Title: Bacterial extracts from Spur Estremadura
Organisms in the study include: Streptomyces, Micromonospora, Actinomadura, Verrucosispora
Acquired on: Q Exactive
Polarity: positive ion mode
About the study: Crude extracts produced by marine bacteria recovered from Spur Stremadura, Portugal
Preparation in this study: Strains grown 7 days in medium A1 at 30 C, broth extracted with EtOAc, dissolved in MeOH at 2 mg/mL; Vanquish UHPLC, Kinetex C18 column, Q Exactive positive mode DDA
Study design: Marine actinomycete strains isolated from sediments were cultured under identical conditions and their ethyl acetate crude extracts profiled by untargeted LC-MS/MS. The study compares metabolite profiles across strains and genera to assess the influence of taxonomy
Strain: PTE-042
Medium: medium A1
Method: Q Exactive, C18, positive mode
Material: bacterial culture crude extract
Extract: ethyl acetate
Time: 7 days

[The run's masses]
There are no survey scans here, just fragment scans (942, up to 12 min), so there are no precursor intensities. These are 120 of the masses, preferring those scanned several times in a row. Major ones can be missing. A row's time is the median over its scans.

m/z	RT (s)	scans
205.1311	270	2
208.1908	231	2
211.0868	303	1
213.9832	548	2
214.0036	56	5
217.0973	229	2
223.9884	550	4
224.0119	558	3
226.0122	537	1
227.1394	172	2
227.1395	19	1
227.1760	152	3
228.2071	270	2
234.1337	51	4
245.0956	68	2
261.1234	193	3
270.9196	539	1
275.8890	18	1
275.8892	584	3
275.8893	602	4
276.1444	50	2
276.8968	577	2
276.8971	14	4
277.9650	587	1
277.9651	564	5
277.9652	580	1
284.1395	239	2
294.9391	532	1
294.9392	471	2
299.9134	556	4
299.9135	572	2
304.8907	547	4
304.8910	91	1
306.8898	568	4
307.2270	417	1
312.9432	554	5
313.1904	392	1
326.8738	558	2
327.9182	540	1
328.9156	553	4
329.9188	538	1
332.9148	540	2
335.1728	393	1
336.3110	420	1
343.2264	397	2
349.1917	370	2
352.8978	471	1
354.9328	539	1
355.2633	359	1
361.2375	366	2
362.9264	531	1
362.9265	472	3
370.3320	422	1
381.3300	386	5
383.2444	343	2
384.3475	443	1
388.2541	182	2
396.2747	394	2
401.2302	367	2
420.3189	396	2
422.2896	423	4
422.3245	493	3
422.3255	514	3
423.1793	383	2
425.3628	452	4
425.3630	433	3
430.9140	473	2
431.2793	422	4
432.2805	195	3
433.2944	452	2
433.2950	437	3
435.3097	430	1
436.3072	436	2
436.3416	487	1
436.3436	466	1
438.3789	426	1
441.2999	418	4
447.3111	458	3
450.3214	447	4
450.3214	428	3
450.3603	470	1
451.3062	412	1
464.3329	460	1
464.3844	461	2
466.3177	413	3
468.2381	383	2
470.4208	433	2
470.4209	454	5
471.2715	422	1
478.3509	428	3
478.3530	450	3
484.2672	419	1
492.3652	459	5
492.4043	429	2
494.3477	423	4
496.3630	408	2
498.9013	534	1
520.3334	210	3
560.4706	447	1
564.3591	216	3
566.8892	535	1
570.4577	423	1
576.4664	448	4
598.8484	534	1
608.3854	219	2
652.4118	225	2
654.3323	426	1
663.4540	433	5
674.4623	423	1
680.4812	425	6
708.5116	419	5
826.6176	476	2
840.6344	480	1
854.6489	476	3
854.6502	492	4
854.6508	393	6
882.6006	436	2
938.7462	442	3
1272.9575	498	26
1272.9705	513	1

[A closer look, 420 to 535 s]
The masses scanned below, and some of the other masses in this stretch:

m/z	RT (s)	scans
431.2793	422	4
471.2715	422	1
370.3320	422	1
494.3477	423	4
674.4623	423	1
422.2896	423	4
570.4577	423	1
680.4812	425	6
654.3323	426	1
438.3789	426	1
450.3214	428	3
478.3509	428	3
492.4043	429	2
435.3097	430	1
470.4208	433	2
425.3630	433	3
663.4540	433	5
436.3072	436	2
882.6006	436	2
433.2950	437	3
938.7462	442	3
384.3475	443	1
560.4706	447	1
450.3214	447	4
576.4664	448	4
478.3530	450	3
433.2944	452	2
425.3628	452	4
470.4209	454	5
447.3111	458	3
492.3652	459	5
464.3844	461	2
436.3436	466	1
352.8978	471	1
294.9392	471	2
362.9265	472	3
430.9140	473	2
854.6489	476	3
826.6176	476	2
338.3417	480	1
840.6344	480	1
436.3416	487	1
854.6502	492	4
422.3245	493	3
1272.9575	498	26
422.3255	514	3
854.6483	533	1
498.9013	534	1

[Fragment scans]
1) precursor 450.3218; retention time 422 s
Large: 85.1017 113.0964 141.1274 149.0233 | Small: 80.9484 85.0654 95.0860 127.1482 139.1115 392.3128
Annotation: Ion formula C26H44NO5+; adduct and structure open. Class: Benzene and substituted derivatives.
Fragment ions: 85.0654 C5H9O+; 85.1017 C6H13+; 95.0860 C7H11+; 113.0964 C7H13O+; 127.1482 C9H19+; 139.1115 C9H15O+; 141.1274 C9H17O+; 149.0233 C8H5O3+

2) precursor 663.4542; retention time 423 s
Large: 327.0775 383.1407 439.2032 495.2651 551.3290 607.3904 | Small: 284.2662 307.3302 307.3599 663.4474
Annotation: Formula C42H63O4P, ion [M+H]+. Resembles Tris(2,4-di-tert-butylphenyl)phosphate (CC(C)(C)c1ccc(OP(=O)(Oc2ccc(C(C)(C)C)cc2C(C)(C)C)Oc2ccc(C(C)(C)C)cc2C(C)(C)C)c(C(C)(C)C)c1) but not peak for peak; possibly an isomer. Class: Organic acids and derivatives / Organic phosphoric acids and derivatives.
Fragment ions: 383.1407 C22H24O4P+; 439.2032 C26H32O4P+; 495.2651 C30H40O4P+; 551.3290 C34H48O4P+; 607.3904 C38H56O4P+ loss of C4H8

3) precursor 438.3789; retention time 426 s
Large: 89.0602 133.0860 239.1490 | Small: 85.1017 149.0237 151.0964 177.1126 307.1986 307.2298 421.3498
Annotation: Ion C23H52NO6+, likely [M+NH4]+ of C23H48O6; structure open. Class: Organooxygen compounds.
Fragment ions: 85.1017 C6H13+; 151.0964 C6H15O4+; 239.1490 C10H23O6+

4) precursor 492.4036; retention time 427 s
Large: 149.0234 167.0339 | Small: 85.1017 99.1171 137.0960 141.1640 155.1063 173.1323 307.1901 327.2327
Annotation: Ion C30H54NO4+, likely [M+NH4]+ of C30H50O4; structure open. Class: Benzene and substituted derivatives.
Candidates for C30H50O4 [M+NH4]+, with the chance of each: Diundecyl phthalate, CCCCCCCCCCCOC(=O)c1ccccc1C(=O)OCCCCCCCCCCC (0.04); bis(9-methyldecyl) benzene-1,4-dicarboxylate, CC(C)CCCCCCCCOC(=O)c1ccc(C(=O)OCCCCCCCCC(C)C)cc1 (0.03); CCCCCCCCCCCCOC(=O)c1ccc(C(=O)OCCCCCCCCCC)cc1 (in silico) (0.03); something else (0.90)
Fragment ions: 85.1017 C6H13+; 149.0234 C8H5O3+; 167.0339 C8H7O4+

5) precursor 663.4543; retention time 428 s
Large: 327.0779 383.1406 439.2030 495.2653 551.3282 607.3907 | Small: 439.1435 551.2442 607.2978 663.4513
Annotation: Level 2: Tris(2,4-di-tert-butylphenyl)phosphate | C42H63O4P | [M+H]+ | CC(C)(C)c1ccc(OP(=O)(Oc2ccc(C(C)(C)C)cc2C(C)(C)C)Oc2ccc(C(C)(C)C)cc2C(C)(C)C)c(C(C)(C)C)c1.
Fragment ions: 383.1406 C22H24O4P+; 439.2030 C26H32O4P+; 495.2653 C30H40O4P+; 551.3282 C34H48O4P+; 607.3907 C38H56O4P+ loss of C4H8; 663.4513 C42H64O4P+ (precursor)

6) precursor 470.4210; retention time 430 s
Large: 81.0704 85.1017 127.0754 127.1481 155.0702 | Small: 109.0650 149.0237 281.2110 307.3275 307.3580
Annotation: Ion formula C28H56NO4+; adduct and structure open. Class: Fatty Acyls.
Fragment ions: 81.0704 C6H9+; 85.1017 C6H13+; 109.0650 C7H9O+; 127.0754 C7H11O2+; 127.1481 C9H19+; 155.0702 C8H11O3+

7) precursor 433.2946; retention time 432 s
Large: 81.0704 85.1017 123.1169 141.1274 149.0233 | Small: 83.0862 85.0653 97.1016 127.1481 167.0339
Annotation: Ion C26H41O5+, likely [M+H]+ of C26H40O5; structure open. Class: Benzene and substituted derivatives.
Fragment ions: 81.0704 C6H9+; 83.0862 C6H11+; 85.0653 C5H9O+; 85.1017 C6H13+; 97.1016 C7H13+; 123.1169 C9H15+; 127.1481 C9H19+; 141.1274 C9H17O+; 149.0233 C8H5O3+; 167.0339 C8H7O4+

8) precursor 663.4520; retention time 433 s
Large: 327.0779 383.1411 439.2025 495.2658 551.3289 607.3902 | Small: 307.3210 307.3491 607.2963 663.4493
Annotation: [M+H]+ of C42H63O4P. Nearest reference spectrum Tris(2,4-di-tert-butylphenyl)phosphate, CC(C)(C)c1ccc(OP(=O)(Oc2ccc(C(C)(C)C)cc2C(C)(C)C)Oc2ccc(C(C)(C)C)cc2C(C)(C)C)c(C(C)(C)C)c1; the fit is partial, so an isomer is as likely. Compound class: Organic acids and derivatives > Organic phosphoric acids and derivatives.
Fragment ions: 383.1411 C22H24O4P+; 439.2025 C26H32O4P+; 495.2658 C30H40O4P+; 551.3289 C34H48O4P+; 607.3902 C38H56O4P+ loss of C4H8; 663.4493 C42H64O4P+ (precursor)

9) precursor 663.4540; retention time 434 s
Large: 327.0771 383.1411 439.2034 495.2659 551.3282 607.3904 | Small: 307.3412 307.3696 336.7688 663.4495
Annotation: [M+H]+ of Tris(2,4-di-tert-butylphenyl)phosphate (C42H63O4P); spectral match. CC(C)(C)c1ccc(OP(=O)(Oc2ccc(C(C)(C)C)cc2C(C)(C)C)Oc2ccc(C(C)(C)C)cc2C(C)(C)C)c(C(C)(C)C)c1. (Organic acids and derivatives / Organic phosphoric acids and derivatives).
Fragment ions: 383.1411 C22H24O4P+; 439.2034 C26H32O4P+; 495.2659 C30H40O4P+; 551.3282 C34H48O4P+; 607.3904 C38H56O4P+ loss of C4H8; 663.4495 C42H64O4P+ (precursor)

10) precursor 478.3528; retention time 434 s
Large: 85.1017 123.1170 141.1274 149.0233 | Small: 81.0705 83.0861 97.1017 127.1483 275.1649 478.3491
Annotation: Best ion formula, uncertain: C28H48NO5+.
Fragment ions: 81.0705 C6H9+; 83.0861 C6H11+; 85.1017 C6H13+; 123.1170 C9H15+; 127.1483 C9H19+; 141.1274 C9H17O+; 149.0233 C8H5O3+; 478.3491 C28H48NO5+ (precursor)

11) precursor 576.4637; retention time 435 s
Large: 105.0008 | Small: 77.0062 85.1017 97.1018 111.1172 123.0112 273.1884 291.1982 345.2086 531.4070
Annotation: Ion C32H66NO5S+, likely [M+NH4]+ of C32H62O5S; structure open. Class: Carboxylic acids and derivatives.
Fragment ions: 77.0062 C2H5OS+; 85.1017 C6H13+; 97.1018 C7H13+; 105.0008 C3H5O2S+; 111.1172 C8H15+; 123.0112 C3H7O3S+; 273.1884 C15H29O2S+; 291.1982 C15H31O3S+; 531.4070 C30H59O5S+ loss of C2H7N

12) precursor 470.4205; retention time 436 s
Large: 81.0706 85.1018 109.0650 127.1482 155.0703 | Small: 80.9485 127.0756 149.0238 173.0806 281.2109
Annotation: Ion formula C28H56NO4+; adduct and structure open. Class: Fatty Acyls.
Fragment ions: 81.0706 C6H9+; 85.1018 C6H13+; 109.0650 C7H9O+; 127.0756 C7H11O2+; 127.1482 C9H19+; 155.0703 C8H11O3+; 173.0806 C8H13O4+

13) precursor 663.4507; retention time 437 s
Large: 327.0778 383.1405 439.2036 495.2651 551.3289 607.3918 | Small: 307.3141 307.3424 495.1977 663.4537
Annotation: C42H63O4P, [M+H]+: Tris(2,4-di-tert-butylphenyl)phosphate or an isomer (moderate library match). CC(C)(C)c1ccc(OP(=O)(Oc2ccc(C(C)(C)C)cc2C(C)(C)C)Oc2ccc(C(C)(C)C)cc2C(C)(C)C)c(C(C)(C)C)c1.
Fragment ions: 383.1405 C22H24O4P+; 439.2036 C26H32O4P+; 495.2651 C30H40O4P+; 551.3289 C34H48O4P+; 607.3918 C38H56O4P+ loss of C4H8; 663.4537 C42H64O4P+ (precursor)

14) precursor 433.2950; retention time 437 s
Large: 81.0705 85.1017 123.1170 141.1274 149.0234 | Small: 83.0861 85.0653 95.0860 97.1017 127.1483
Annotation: Ion C26H41O5+, likely [M+H]+ of C26H40O5; structure open. Class: Benzene and substituted derivatives.
Fragment ions: 81.0705 C6H9+; 83.0861 C6H11+; 85.1017 C6H13+; 123.1170 C9H15+; 141.1274 C9H17O+; 149.0234 C8H5O3+

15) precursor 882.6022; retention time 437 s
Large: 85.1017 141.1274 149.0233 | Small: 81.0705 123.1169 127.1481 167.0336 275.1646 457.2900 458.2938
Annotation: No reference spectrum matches. No formula scored well. Fragments with one fitting formula: 123.1169 C9H15+, 85.1017 C6H13+.

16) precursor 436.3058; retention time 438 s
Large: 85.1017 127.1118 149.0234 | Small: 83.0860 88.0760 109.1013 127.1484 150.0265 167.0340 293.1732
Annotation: Best ion formula, uncertain: C25H42NO5+.
Fragment ions: 85.1017 C6H13+; 127.1118 C8H15O+; 149.0234 C8H5O3+; 167.0340 C8H7O4+

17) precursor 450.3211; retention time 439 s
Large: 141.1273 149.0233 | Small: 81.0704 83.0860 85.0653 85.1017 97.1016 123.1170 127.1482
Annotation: Ion formula C26H44NO5+; adduct and structure open.
Fragment ions: 81.0704 C6H9+; 85.1017 C6H13+; 123.1170 C9H15+; 141.1273 C9H17O+; 149.0233 C8H5O3+

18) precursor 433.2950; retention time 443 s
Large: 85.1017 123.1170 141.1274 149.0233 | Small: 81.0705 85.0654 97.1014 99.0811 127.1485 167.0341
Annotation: Ion C26H41O5+, likely [M+H]+ of C26H40O5; structure open. Class: Benzene and substituted derivatives.
Fragment ions: 81.0705 C6H9+; 85.0654 C5H9O+; 85.1017 C6H13+; 123.1170 C9H15+; 141.1274 C9H17O+; 149.0233 C8H5O3+

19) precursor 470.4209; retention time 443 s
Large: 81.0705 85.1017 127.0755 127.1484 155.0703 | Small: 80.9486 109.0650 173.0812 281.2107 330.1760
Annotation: Ion formula C28H56NO4+; adduct and structure open. Class: Fatty Acyls.
Fragment ions: 81.0705 C6H9+; 85.1017 C6H13+; 109.0650 C7H9O+; 127.0755 C7H11O2+; 127.1484 C9H19+; 155.0703 C8H11O3+; 173.0812 C8H13O4+

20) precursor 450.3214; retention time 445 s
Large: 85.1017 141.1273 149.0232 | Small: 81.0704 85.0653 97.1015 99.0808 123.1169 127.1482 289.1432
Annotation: Ion formula C26H44NO5+; adduct and structure open.
Fragment ions: 81.0704 C6H9+; 85.0653 C5H9O+; 85.1017 C6H13+; 123.1169 C9H15+; 127.1482 C9H19+; 141.1273 C9H17O+; 149.0232 C8H5O3+

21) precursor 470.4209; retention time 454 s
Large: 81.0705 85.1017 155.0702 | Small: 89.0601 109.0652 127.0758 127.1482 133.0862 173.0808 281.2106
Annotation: Ion formula C28H56NO4+; adduct and structure open.
Fragment ions: 81.0705 C6H9+; 85.1017 C6H13+; 109.0652 C7H9O+; 127.0758 C7H11O2+; 127.1482 C9H19+; 155.0702 C8H11O3+; 173.0808 C8H13O4+

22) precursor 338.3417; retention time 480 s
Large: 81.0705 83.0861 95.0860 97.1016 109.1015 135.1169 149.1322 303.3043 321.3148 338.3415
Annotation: Ion C22H44NO+, likely [M+H]+ of C22H43NO; structure open. Class: Fatty Acyls.
Fragment ions: 81.0705 C6H9+; 83.0861 C6H11+; 95.0860 C7H11+; 97.1016 C7H13+; 109.1015 C8H13+; 135.1169 C10H15+; 149.1322 C11H17+; 303.3043 C22H39+ loss of H2O + NH3; 321.3148 C22H41O+ loss of NH3; 338.3415 C22H44NO+ (precursor)

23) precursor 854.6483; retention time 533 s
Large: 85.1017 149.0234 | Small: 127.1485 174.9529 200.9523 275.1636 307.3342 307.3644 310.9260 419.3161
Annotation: Best ion formula, uncertain: C52H88NO8+. This ion alone may not settle the call.
Fragment ions: 85.1017 C6H13+; 127.1485 C9H19+; 149.0234 C8H5O3+; 275.1636 C17H23O3+; 419.3161 C26H43O4+

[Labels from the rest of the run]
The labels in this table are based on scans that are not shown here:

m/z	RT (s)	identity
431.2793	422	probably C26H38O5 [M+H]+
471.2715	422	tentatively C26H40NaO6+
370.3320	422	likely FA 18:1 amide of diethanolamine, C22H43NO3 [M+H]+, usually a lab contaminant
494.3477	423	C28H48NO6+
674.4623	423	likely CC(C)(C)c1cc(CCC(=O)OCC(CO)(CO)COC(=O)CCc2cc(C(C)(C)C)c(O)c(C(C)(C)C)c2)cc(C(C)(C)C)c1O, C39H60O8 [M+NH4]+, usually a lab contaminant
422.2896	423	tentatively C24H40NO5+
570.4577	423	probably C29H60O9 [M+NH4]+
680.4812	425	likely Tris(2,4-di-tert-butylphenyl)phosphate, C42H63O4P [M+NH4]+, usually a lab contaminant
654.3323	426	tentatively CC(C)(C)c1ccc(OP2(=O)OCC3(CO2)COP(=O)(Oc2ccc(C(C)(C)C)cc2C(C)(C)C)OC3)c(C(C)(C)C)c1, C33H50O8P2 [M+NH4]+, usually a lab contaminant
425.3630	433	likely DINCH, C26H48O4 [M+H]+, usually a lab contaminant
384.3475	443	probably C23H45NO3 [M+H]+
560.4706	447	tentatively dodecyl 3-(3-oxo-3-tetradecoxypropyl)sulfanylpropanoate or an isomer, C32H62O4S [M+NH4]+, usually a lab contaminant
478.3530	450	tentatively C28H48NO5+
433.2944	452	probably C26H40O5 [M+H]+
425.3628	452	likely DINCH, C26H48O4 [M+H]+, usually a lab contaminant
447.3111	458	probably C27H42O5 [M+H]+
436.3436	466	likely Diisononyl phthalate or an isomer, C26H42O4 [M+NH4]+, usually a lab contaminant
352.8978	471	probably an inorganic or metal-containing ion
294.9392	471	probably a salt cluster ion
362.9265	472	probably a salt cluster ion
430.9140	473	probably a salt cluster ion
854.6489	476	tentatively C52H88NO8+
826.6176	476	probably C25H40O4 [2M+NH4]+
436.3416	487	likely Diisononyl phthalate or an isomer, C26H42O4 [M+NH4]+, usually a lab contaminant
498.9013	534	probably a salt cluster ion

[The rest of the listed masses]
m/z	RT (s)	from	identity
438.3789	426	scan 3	probably C23H48O6 [M+NH4]+
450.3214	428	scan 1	C26H44NO5+
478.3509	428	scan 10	tentatively C28H48NO5+
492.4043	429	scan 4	probably C30H50O4 [M+NH4]+
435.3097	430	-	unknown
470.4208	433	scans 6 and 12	C28H56NO4+
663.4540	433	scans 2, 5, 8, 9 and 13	putatively Tris(2,4-di-tert-butylphenyl)phosphate, C42H63O4P [M+H]+, usually a lab contaminant
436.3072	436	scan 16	tentatively C25H42NO5+
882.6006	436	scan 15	unknown
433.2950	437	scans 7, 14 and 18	probably C26H40O5 [M+H]+
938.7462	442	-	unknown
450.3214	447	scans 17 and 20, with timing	probably [M+NH4]+ of the molecule that gives 433.2944 (C26H40O5)
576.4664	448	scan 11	probably C32H62O5S [M+NH4]+
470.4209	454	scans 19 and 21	C28H56NO4+
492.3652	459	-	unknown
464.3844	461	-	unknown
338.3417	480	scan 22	probably C22H43NO [M+H]+
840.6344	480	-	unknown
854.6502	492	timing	probably [2M+NH4]+ of the molecule that gives 436.3416 (likely Diisononyl phthalate or an isomer), usually a lab contaminant
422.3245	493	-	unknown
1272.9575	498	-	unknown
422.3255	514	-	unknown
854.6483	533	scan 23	tentatively C52H88NO8+

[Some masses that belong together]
- At 452 s, 2 masses probably come from one molecule, C26H40O5: 433.2944 [M+H]+ and 450.3214 [M+NH4]+.
- At 487 s, 2 masses probably come from one molecule, likely Diisononyl phthalate or an isomer (C26H42O4), usually a lab contaminant: 436.3416 [M+NH4]+ and 854.6502 [2M+NH4]+.